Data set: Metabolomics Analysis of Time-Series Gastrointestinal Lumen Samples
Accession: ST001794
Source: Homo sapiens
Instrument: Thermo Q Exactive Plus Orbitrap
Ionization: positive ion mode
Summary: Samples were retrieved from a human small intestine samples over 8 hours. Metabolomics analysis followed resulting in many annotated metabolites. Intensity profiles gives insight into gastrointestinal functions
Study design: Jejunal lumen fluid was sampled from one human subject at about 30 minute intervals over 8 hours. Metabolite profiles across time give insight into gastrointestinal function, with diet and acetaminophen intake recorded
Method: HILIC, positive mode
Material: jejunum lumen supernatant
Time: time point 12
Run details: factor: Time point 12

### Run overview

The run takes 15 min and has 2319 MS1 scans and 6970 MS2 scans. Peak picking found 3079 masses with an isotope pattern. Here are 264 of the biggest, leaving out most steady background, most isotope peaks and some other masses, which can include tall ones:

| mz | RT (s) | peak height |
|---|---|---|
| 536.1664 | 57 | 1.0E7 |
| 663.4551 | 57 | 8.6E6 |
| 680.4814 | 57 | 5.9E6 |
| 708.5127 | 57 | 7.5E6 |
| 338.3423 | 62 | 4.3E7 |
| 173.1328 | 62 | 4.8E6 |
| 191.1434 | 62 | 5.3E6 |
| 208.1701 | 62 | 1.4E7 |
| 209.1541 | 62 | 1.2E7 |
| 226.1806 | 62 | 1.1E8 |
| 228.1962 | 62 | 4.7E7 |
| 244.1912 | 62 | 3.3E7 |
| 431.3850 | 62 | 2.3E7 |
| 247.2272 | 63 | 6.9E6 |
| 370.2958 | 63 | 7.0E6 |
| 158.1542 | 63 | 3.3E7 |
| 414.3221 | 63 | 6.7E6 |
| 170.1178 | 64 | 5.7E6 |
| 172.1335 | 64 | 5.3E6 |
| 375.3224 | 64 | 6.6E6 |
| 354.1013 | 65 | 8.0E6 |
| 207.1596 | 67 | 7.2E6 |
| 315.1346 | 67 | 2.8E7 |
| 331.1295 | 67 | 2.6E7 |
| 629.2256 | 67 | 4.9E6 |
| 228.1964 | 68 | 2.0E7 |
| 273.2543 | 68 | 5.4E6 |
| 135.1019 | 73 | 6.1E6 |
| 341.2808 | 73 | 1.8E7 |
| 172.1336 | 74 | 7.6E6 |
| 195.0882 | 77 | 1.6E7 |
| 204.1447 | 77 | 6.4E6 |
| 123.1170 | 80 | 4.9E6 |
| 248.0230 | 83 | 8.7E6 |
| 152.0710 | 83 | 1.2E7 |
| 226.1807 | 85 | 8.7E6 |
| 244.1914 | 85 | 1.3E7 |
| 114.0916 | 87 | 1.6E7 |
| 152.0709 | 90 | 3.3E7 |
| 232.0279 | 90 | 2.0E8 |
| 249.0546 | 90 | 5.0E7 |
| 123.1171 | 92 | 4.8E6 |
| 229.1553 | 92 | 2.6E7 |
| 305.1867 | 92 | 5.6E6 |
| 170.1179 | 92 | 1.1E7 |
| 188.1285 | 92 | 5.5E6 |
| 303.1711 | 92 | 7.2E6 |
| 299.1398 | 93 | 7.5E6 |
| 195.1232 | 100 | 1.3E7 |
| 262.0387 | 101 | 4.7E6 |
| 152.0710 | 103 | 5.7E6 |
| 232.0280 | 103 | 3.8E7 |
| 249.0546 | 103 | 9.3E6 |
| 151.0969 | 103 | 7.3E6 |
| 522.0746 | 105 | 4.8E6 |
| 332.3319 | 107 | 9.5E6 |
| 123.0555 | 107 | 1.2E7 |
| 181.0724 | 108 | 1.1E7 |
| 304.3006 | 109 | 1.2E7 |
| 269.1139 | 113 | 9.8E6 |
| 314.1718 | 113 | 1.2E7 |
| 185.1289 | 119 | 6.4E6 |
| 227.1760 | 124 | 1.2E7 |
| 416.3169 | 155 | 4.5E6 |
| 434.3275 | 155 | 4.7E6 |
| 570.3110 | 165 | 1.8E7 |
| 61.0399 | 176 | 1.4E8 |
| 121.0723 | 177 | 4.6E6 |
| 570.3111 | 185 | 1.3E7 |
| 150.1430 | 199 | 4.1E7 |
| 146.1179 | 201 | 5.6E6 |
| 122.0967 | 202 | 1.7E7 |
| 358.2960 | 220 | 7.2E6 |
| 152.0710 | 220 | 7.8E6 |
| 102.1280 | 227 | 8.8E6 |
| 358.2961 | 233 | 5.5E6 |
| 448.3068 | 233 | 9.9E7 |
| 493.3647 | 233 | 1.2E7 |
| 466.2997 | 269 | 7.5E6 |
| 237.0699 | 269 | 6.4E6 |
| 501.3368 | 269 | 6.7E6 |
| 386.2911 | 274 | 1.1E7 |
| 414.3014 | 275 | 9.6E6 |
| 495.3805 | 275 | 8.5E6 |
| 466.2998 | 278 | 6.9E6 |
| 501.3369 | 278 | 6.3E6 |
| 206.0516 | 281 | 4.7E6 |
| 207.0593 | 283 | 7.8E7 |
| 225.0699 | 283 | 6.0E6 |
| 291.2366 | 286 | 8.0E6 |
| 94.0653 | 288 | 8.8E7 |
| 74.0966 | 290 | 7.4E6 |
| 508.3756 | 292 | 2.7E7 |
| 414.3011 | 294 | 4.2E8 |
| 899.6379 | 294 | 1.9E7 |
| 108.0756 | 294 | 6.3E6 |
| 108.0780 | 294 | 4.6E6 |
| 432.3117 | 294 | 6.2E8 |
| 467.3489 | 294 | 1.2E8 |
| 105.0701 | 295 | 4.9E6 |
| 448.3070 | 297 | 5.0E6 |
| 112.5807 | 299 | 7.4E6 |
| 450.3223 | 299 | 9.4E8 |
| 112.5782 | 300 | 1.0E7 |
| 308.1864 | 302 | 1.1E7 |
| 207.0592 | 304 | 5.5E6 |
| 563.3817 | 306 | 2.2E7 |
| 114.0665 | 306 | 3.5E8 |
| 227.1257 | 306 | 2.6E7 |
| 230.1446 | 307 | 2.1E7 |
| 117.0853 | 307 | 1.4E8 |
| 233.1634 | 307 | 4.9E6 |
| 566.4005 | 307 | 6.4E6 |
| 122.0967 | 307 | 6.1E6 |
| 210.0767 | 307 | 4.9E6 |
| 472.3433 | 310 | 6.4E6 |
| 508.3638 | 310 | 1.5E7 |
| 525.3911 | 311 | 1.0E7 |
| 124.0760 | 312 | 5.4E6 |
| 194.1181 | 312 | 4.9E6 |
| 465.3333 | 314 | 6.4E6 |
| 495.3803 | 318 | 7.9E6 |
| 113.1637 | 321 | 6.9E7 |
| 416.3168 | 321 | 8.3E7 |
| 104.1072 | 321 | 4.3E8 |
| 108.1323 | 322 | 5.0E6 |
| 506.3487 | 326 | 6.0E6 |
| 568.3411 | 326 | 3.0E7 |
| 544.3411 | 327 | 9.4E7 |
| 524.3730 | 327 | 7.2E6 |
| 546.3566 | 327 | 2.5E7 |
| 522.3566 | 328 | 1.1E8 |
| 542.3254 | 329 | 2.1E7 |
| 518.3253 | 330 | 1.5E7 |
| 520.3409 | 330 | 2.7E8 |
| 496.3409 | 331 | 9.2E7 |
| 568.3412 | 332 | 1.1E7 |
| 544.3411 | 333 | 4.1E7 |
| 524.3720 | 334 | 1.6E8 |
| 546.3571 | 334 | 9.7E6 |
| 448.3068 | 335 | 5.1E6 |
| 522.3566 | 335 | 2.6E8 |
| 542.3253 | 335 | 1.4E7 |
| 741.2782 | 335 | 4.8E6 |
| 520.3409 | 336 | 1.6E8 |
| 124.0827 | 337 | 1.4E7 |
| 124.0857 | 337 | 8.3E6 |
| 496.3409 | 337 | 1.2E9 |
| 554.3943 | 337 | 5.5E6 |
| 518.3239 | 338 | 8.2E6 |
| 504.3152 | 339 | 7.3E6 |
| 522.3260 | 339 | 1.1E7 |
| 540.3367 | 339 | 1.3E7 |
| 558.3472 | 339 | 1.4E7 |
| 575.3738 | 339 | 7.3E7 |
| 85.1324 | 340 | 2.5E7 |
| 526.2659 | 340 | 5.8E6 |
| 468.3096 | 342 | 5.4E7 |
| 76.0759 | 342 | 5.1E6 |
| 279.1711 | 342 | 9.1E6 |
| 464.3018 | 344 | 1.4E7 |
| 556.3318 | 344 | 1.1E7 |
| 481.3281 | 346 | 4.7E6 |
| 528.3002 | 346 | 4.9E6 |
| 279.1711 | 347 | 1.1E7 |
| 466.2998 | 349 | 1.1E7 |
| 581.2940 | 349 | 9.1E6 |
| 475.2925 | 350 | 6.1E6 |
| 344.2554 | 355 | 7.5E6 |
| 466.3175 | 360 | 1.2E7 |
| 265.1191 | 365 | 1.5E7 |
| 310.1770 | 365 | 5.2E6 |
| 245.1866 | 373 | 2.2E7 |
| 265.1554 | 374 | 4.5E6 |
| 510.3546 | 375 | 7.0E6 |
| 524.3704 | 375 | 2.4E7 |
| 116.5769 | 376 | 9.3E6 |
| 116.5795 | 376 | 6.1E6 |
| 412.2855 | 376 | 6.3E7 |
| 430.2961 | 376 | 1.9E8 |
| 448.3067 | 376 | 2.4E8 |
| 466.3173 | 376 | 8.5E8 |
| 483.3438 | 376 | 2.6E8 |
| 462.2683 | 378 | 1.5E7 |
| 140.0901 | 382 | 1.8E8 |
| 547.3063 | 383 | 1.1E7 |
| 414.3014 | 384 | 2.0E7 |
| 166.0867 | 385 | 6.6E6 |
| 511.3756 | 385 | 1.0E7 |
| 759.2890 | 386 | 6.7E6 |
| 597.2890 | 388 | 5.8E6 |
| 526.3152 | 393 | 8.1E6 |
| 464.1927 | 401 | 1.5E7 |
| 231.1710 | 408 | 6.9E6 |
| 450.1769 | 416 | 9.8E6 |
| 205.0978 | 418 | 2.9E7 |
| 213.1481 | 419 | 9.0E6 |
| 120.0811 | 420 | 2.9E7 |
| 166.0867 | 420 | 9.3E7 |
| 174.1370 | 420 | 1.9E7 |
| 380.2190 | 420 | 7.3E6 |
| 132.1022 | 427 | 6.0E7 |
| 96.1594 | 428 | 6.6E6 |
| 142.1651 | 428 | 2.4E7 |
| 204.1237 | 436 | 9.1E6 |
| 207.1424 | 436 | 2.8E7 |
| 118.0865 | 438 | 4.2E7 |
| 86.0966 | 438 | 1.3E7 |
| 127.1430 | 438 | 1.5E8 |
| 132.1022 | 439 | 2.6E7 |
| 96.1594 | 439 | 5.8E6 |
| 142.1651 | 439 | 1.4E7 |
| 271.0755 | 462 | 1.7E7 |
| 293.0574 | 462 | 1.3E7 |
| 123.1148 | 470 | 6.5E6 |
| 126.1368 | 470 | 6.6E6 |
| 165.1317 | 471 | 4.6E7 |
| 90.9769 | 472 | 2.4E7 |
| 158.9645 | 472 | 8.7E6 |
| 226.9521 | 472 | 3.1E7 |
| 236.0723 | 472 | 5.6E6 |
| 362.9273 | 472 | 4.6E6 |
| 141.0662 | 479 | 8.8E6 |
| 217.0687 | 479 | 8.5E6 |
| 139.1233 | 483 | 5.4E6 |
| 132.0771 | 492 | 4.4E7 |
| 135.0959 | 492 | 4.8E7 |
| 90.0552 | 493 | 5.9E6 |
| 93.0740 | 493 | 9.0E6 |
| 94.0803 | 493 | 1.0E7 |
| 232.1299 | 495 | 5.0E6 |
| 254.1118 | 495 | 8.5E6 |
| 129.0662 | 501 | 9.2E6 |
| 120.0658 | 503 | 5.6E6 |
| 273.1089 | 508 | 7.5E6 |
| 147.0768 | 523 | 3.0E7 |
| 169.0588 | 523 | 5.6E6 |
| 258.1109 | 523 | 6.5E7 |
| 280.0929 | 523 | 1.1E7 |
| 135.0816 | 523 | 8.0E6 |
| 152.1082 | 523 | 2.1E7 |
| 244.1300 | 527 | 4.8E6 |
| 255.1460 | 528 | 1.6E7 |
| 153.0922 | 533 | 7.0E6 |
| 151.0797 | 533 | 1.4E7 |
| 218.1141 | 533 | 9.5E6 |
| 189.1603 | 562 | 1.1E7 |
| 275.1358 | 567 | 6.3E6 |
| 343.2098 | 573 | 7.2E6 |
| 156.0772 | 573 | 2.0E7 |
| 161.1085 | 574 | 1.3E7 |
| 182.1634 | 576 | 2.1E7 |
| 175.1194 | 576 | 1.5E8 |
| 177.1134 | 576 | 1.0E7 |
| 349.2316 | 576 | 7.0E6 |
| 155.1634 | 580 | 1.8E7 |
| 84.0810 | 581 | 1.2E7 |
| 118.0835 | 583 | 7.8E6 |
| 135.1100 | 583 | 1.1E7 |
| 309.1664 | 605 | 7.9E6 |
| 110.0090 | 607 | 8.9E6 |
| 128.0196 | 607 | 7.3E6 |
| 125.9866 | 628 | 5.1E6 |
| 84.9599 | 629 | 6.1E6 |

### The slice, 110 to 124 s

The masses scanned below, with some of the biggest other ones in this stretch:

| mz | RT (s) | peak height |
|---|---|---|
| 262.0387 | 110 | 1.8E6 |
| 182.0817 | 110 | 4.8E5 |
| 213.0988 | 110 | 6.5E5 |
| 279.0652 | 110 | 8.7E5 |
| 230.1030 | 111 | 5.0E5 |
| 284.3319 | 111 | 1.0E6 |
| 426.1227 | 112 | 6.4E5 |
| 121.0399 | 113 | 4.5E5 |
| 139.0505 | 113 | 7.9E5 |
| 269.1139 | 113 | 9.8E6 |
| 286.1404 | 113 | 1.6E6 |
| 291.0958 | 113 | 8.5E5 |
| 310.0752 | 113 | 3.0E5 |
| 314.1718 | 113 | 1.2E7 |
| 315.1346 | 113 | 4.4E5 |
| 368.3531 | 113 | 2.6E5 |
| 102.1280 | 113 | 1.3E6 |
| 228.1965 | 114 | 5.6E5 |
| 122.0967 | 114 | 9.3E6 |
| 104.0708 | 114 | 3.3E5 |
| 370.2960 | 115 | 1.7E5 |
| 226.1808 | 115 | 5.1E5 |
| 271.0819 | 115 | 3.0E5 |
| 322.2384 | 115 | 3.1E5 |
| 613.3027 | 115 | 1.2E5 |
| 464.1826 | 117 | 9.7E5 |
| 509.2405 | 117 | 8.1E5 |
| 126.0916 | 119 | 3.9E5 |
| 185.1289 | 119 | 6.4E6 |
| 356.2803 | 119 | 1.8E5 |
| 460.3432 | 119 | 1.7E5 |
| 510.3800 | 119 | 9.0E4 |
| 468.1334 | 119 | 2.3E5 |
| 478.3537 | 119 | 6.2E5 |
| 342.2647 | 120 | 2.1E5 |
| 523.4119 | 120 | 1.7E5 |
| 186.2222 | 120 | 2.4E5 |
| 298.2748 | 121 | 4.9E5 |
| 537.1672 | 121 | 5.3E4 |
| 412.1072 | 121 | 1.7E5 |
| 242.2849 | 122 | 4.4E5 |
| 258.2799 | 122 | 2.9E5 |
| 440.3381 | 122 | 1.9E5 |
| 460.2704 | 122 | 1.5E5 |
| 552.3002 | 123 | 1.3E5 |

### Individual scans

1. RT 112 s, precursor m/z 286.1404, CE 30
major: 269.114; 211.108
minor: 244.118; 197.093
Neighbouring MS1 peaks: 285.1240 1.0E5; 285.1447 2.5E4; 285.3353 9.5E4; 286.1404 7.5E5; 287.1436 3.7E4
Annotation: Ion formula C12H20N3O5+; adduct and structure open. (p = 0.97).
Annotated peaks:
197.093 = C9H13N2O3+ (C3H7NO2 lost)
211.108 = C10H15N2O3+ (C2H5NO2 lost)
269.114 = C12H17N2O5+ (NH3 lost)

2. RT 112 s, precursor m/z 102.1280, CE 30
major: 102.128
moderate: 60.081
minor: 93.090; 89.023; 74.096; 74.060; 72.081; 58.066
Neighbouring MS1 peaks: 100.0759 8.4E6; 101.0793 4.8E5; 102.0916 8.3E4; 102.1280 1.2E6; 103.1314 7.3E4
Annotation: Ion formula C6H16N+; adduct and structure open. (p = 1.00). Likely class: Organonitrogen compounds.
Annotated peaks:
58.066 = C3H8N+ (C3H8 lost)
60.081 = C3H10N+ (C3H6 lost)
74.096 = C4H12N+ (C2H4 lost)
102.128 = C6H16N+ (precursor)

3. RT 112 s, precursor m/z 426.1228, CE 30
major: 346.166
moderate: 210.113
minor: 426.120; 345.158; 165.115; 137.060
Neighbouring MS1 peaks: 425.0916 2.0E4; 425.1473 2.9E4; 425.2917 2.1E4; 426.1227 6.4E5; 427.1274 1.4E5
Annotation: Precursor ion composition C19H24NO8S+; no structure assigned.
Annotated peaks:
210.113 = C11H16NO3+
346.166 = C19H24NO5+ (SO3 lost)
426.120 = C19H24NO8S+ (precursor)

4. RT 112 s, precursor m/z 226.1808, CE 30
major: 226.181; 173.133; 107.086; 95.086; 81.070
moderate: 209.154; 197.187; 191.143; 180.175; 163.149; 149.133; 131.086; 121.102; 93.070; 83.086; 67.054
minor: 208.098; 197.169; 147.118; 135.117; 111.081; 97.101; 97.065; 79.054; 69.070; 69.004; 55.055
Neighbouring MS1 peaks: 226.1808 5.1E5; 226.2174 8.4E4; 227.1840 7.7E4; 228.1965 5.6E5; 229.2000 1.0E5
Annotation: Ion formula C13H24NO2+; adduct and structure open. (p = 0.99).
Annotated peaks:
55.055 = C4H7+
67.054 = C5H7+
69.070 = C5H9+
79.054 = C6H7+
81.070 = C6H9+
83.086 = C6H11+
93.070 = C7H9+
95.086 = C7H11+
97.065 = C6H9O+
97.101 = C7H13+
107.086 = C8H11+
111.081 = C7H11O+
121.102 = C9H13+
131.086 = C10H11+
135.117 = C10H15+ (C3H9NO2 lost)
147.118 = C11H15+
149.133 = C11H17+ (C2H7NO2 lost)
163.149 = C12H19+ (CH5NO2 lost)
173.133 = C13H17+ (2 H2O + NH3 lost)
180.175 = C12H22N+ (CH2O2 lost)
191.143 = C13H19O+ (H2O + NH3 lost)
209.154 = C13H21O2+ (NH3 lost)
226.181 = C13H24NO2+ (precursor)

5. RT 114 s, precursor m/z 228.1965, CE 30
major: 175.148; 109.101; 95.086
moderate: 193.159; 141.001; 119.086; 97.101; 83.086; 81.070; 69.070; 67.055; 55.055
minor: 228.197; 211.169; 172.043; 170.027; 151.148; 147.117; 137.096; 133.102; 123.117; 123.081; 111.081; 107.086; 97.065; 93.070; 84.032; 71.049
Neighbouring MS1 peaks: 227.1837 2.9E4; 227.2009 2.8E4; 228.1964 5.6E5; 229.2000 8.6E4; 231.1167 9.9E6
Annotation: Ion formula C13H26NO2+; adduct and structure open. (p = 1.00).
Annotated peaks:
55.055 = C4H7+
67.055 = C5H7+
69.070 = C5H9+
71.049 = C4H7O+
81.070 = C6H9+
83.086 = C6H11+
93.070 = C7H9+
95.086 = C7H11+
97.065 = C6H9O+
97.101 = C7H13+
107.086 = C8H11+
109.101 = C8H13+
111.081 = C7H11O+
119.086 = C9H11+
123.081 = C8H11O+
123.117 = C9H15+
133.102 = C10H13+
147.117 = C11H15+
151.148 = C11H19+ (C2H7NO2 lost)
175.148 = C13H19+ (2 H2O + NH3 lost)
193.159 = C13H21O+ (H2O + NH3 lost)
211.169 = C13H23O2+ (NH3 lost)
228.197 = C13H26NO2+ (precursor)

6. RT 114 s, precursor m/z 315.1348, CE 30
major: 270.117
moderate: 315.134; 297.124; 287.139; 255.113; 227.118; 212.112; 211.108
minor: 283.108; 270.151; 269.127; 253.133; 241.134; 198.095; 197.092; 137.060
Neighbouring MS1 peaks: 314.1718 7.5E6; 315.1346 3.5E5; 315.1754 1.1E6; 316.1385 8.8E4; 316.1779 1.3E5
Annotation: Likely formula C17H18N2O4 ([M+H]+, ion C17H19N2O4+). The spectrum may be mixed.

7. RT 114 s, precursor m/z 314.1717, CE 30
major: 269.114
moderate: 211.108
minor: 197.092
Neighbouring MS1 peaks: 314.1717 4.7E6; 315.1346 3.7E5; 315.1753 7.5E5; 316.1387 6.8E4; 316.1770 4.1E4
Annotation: Ion formula C14H24N3O5+; adduct and structure open. (p = 0.95).
Annotated peaks:
197.092 = C9H13N2O3+
211.108 = C10H15N2O3+
269.114 = C12H17N2O5+ (C2H7N lost)

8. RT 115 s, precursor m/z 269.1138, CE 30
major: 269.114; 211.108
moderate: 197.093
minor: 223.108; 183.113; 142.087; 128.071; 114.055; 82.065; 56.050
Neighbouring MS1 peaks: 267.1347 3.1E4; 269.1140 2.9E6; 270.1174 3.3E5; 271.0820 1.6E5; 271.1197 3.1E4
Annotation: Elutes with scan 1, and together they fit one molecule, C12H16N2O5, as [M+NH4]+ there and [M+H]+ here. So this ion is probably C12H17N2O5+.
Annotated peaks:
114.055 = C5H8NO2+
142.087 = C7H12NO2+
183.113 = C9H15N2O2+ (C3H2O3 lost)
197.093 = C9H13N2O3+ (C3H4O2 lost)
211.108 = C10H15N2O3+ (C2H2O2 lost)
269.114 = C12H17N2O5+ (precursor)

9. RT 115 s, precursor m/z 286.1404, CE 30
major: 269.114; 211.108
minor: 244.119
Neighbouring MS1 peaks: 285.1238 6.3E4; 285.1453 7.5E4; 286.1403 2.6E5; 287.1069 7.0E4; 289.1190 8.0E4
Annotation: Ion formula C12H20N3O5+; adduct and structure open. (p = 0.99).
Annotated peaks:
211.108 = C10H15N2O3+ (C2H5NO2 lost)
244.119 = C11H18NO5+ (CH2N2 lost)
269.114 = C12H17N2O5+ (NH3 lost)

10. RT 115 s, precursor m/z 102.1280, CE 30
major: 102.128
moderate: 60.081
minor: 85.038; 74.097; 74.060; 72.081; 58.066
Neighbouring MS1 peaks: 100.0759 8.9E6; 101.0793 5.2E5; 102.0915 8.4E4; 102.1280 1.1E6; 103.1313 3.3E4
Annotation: Ion formula C6H16N+; adduct and structure open. (p = 1.00). Likely class: Organonitrogen compounds.
Annotated peaks:
58.066 = C3H8N+ (C3H8 lost)
60.081 = C3H10N+ (C3H6 lost)
74.097 = C4H12N+ (C2H4 lost)
102.128 = C6H16N+ (precursor)

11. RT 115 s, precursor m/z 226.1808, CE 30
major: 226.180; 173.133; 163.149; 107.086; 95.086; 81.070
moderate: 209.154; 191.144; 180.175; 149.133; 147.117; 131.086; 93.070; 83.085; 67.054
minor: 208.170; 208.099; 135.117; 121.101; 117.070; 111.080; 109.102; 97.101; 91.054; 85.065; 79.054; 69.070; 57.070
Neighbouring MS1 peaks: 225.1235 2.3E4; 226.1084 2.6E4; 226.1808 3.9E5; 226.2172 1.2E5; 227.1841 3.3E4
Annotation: Ion formula C13H24NO2+; adduct and structure open. (p = 1.00).
Annotated peaks:
57.070 = C4H9+
67.054 = C5H7+
69.070 = C5H9+
79.054 = C6H7+
81.070 = C6H9+
83.085 = C6H11+
85.065 = C5H9O+
91.054 = C7H7+
93.070 = C7H9+
95.086 = C7H11+
97.101 = C7H13+
107.086 = C8H11+
109.102 = C8H13+
111.080 = C7H11O+
117.070 = C9H9+
121.101 = C9H13+
131.086 = C10H11+
135.117 = C10H15+ (C3H9NO2 lost)
147.117 = C11H15+
149.133 = C11H17+ (C2H7NO2 lost)
163.149 = C12H19+ (CH5NO2 lost)
173.133 = C13H17+ (2 H2O + NH3 lost)
180.175 = C12H22N+ (CH2O2 lost)
191.144 = C13H19O+ (H2O + NH3 lost)
208.170 = C13H22NO+ (H2O lost)
209.154 = C13H21O2+ (NH3 lost)
226.180 = C13H24NO2+ (precursor)

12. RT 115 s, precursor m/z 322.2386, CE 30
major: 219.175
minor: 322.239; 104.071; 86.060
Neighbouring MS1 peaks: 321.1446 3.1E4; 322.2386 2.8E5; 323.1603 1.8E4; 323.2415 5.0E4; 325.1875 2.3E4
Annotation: Ion formula C19H32NO3+; adduct and structure open. (p = 0.99).
Annotated peaks:
86.060 = C4H8NO+
104.071 = C4H10NO2+
219.175 = C15H23O+
322.239 = C19H32NO3+ (precursor)

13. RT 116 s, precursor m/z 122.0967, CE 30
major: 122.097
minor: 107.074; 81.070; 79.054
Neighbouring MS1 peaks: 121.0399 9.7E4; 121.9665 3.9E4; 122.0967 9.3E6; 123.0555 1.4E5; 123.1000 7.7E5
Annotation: Ion formula C8H12N+; adduct and structure open. (p = 1.00).
Annotated peaks:
79.054 = C6H7+ (C2H5N lost)
81.070 = C6H9+ (C2H3N lost)
107.074 = C7H9N+•
122.097 = C8H12N+ (precursor)

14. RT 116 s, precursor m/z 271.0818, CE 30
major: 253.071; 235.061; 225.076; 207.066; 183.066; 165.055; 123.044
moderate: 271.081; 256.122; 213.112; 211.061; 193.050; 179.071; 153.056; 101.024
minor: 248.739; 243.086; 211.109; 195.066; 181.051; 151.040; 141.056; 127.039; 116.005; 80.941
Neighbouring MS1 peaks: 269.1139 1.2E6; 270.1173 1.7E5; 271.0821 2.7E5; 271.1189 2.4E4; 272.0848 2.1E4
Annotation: Likely formula C12H14O7 ([M+H]+, ion C12H15O7+). (p = 0.78).
Annotated peaks:
101.024 = C4H5O3+
123.044 = C7H7O2+
127.039 = C6H7O3+
141.056 = C7H9O3+
151.040 = C8H7O3+
165.055 = C9H9O3+
179.071 = C10H11O3+ (C2H4O4 lost)
181.051 = C9H9O4+ (C3H6O3 lost)
183.066 = C9H11O4+ (C3H4O3 lost)
193.050 = C10H9O4+ (C2H6O3 lost)
195.066 = C10H11O4+ (C2H4O3 lost)
207.066 = C11H11O4+ (CH2O2 + H2O lost)
211.061 = C10H11O5+ (C2H4O2 lost)
225.076 = C11H13O5+ (CH2O2 lost)
235.061 = C12H11O5+ (2 H2O lost)
243.086 = C11H15O6+ (CO lost)
253.071 = C12H13O6+ (H2O lost)
271.081 = C12H15O7+ (precursor)

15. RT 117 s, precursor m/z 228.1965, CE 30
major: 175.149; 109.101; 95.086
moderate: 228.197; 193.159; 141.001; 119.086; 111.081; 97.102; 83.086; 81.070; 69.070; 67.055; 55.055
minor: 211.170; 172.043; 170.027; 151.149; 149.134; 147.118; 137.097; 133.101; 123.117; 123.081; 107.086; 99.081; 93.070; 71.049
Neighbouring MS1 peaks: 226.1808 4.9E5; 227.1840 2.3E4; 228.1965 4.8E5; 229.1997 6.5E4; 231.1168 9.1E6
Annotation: Ion formula C13H26NO2+; adduct and structure open. (p = 1.00). Likely class: Fatty Acyls.
Annotated peaks:
55.055 = C4H7+
67.055 = C5H7+
69.070 = C5H9+
71.049 = C4H7O+
81.070 = C6H9+
83.086 = C6H11+
93.070 = C7H9+
95.086 = C7H11+
97.102 = C7H13+
99.081 = C6H11O+
107.086 = C8H11+
109.101 = C8H13+
111.081 = C7H11O+
119.086 = C9H11+
123.081 = C8H11O+
123.117 = C9H15+
133.101 = C10H13+
147.118 = C11H15+
149.134 = C11H17+
151.149 = C11H19+ (C2H7NO2 lost)
175.149 = C13H19+ (2 H2O + NH3 lost)
193.159 = C13H21O+ (H2O + NH3 lost)
211.170 = C13H23O2+ (NH3 lost)
228.197 = C13H26NO2+ (precursor)

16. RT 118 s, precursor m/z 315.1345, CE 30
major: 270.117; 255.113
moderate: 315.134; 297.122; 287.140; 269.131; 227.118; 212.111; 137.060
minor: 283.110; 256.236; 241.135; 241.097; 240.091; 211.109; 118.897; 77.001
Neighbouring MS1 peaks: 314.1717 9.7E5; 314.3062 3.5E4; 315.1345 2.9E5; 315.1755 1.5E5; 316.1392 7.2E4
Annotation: Likely formula C17H18N2O4 ([M+H]+, ion C17H19N2O4+). (p = 0.93).
Structure candidates for C17H18N2O4 [M+H]+, most likely first:
0.24 DMCM, CCc1c(C(=O)OC)ncc2[nH]c3cc(OC)c(OC)cc3c12
0.03 C=CC1=C(C)C(=O)NC1=Cc1[nH]c(C=O)c(CCC(=O)O)c1C
0.03 C=CC1=C(C)C(=Cc2[nH]c(C=O)c(CCC(=O)O)c2C)NC1=O
0.70 something else
Annotated peaks:
137.060 = C8H9O2+
211.109 = C10H15N2O3+
227.118 = C14H15N2O+ (C3H4O3 lost)
241.135 = C15H17N2O+ (C2H2O3 lost)
255.113 = C15H15N2O2+ (C2H4O2 lost)
287.140 = C16H19N2O3+ (CO lost)
315.134 = C17H19N2O4+ (precursor)

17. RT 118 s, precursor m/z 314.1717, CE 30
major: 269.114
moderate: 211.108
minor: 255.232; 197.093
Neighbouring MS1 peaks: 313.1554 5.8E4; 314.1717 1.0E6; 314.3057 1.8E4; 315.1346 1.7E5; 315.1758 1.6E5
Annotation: Ion formula C14H24N3O5+; adduct and structure open. (p = 0.95).
Annotated peaks:
197.093 = C9H13N2O3+
211.108 = C10H15N2O3+
269.114 = C12H17N2O5+ (C2H7N lost)

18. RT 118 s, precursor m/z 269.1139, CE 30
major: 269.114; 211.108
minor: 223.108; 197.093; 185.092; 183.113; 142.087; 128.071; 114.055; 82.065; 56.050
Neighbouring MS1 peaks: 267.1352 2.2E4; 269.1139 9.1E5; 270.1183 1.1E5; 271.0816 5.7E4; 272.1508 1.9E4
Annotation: Elutes with scan 1, and the two masses fit one molecule, C12H16N2O5, as [M+NH4]+ there and [M+H]+ here. The ion is then C12H17N2O5+.
Annotated peaks:
114.055 = C5H8NO2+
142.087 = C7H12NO2+
183.113 = C9H15N2O2+ (C3H2O3 lost)
197.093 = C9H13N2O3+ (C3H4O2 lost)
211.108 = C10H15N2O3+ (C2H2O2 lost)
269.114 = C12H17N2O5+ (precursor)

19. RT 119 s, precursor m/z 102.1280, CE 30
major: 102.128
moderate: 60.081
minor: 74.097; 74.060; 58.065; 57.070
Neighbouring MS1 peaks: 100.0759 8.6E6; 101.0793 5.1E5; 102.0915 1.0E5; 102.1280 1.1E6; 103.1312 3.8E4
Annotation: Ion formula C6H16N+; adduct and structure open. (p = 1.00).
Annotated peaks:
58.065 = C3H8N+ (C3H8 lost)
60.081 = C3H10N+ (C3H6 lost)
74.097 = C4H12N+ (C2H4 lost)
102.128 = C6H16N+ (precursor)

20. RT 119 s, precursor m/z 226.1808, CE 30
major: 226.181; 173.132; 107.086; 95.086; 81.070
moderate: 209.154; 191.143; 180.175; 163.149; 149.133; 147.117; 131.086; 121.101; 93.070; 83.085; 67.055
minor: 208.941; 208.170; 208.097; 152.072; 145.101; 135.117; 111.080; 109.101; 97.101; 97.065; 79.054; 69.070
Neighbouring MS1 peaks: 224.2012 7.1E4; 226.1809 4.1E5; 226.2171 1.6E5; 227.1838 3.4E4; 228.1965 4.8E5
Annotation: Ion formula C13H24NO2+; adduct and structure open. (p = 1.00).
Annotated peaks:
67.055 = C5H7+
69.070 = C5H9+
79.054 = C6H7+
81.070 = C6H9+
83.085 = C6H11+
93.070 = C7H9+
95.086 = C7H11+
97.065 = C6H9O+
97.101 = C7H13+
107.086 = C8H11+
109.101 = C8H13+
111.080 = C7H11O+
121.101 = C9H13+
131.086 = C10H11+
135.117 = C10H15+ (C3H9NO2 lost)
145.101 = C11H13+
147.117 = C11H15+
149.133 = C11H17+ (C2H7NO2 lost)
163.149 = C12H19+ (CH5NO2 lost)
173.132 = C13H17+ (2 H2O + NH3 lost)
180.175 = C12H22N+ (CH2O2 lost)
191.143 = C13H19O+ (H2O + NH3 lost)
208.170 = C13H22NO+ (H2O lost)
209.154 = C13H21O2+ (NH3 lost)
226.181 = C13H24NO2+ (precursor)

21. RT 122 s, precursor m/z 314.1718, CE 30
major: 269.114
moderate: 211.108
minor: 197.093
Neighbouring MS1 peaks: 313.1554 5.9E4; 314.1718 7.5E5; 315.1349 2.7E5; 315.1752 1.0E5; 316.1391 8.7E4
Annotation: Ion formula C14H24N3O5+; adduct and structure open. (p = 0.95).
Annotated peaks:
197.093 = C9H13N2O3+
211.108 = C10H15N2O3+
269.114 = C12H17N2O5+ (C2H7N lost)

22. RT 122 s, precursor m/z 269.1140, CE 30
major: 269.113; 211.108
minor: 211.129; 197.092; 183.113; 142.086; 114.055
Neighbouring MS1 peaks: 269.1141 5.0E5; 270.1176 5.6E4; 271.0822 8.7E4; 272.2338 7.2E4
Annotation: Elutes with scan 1, and the two masses fit one molecule, C12H16N2O5, as [M+NH4]+ there and [M+H]+ here. That would make the ion C12H17N2O5+.
Annotated peaks:
114.055 = C5H8NO2+
142.086 = C7H12NO2+
183.113 = C9H15N2O2+ (C3H2O3 lost)
197.092 = C9H13N2O3+ (C3H4O2 lost)
211.108 = C10H15N2O3+ (C2H2O2 lost)
269.113 = C12H17N2O5+ (precursor)

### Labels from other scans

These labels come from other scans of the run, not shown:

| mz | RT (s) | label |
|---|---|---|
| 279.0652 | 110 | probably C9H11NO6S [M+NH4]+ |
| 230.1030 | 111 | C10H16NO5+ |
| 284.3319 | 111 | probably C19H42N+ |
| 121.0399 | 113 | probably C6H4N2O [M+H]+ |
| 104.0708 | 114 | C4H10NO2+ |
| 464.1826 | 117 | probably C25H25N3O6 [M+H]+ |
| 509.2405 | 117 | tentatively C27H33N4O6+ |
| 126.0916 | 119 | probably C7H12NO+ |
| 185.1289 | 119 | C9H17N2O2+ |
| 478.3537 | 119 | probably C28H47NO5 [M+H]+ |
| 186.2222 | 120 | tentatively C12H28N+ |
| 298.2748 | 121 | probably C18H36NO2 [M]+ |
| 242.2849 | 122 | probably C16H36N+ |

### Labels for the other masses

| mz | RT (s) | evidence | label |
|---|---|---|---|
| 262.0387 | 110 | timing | probably [M+H]+ of the molecule that gives 279.0652 (C9H11NO6S) |
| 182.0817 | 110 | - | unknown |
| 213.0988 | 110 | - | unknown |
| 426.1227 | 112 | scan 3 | C19H24NO8S+ |
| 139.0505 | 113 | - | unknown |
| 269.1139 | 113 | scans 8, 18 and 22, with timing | C12H17N2O5+, probably an in-source fragment of the molecule that gives 314.1718 (C14H24N3O5+) |
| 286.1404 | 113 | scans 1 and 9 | C12H20N3O5+, which with 291.0958 fits [M+NH4]+ of C12H16N2O5 |
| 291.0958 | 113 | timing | probably [M+Na]+ of the molecule that gives 286.1404 (C12H16N2O5) |
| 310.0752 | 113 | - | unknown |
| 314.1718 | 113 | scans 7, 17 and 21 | C14H24N3O5+ |
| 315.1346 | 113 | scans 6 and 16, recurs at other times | probably C17H18N2O4 [M+H]+ (the spectrum may be mixed) (perhaps background, or a peak's tail) |
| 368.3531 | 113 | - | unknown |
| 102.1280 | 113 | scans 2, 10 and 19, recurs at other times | C6H16N+ (perhaps background, or a peak's tail) |
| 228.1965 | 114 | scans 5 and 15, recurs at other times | C13H26NO2+ (perhaps background, or a peak's tail) |
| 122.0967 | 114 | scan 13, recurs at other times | C8H12N+ (perhaps background, or a peak's tail) |
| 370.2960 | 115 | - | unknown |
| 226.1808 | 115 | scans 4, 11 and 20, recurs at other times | C13H24NO2+ (perhaps background, or a peak's tail) |
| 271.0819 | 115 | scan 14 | probably C12H14O7 [M+H]+ |
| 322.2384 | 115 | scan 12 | C19H32NO3+ |
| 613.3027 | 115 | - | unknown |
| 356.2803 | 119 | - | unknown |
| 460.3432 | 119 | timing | probably [M+H-H2O]+ of the molecule that gives 478.3537 (C28H47NO5) |
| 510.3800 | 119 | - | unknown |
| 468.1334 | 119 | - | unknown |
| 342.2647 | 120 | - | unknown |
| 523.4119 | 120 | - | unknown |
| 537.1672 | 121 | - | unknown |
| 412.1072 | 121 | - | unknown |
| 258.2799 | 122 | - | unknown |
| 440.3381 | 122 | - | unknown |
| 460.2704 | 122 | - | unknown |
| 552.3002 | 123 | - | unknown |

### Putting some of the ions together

- At 110 s, 2 masses probably come from one molecule, C9H11NO6S: 279.0652 [M+NH4]+ and 262.0387 [M+H]+.
- At 113 s, 2 masses probably come from one molecule, C12H16N2O5: 286.1404 [M+NH4]+ and 291.0958 [M+Na]+.
- At 119 s, 2 masses probably come from one molecule, C28H47NO5: 478.3537 [M+H]+ and 460.3432 [M+H-H2O]+.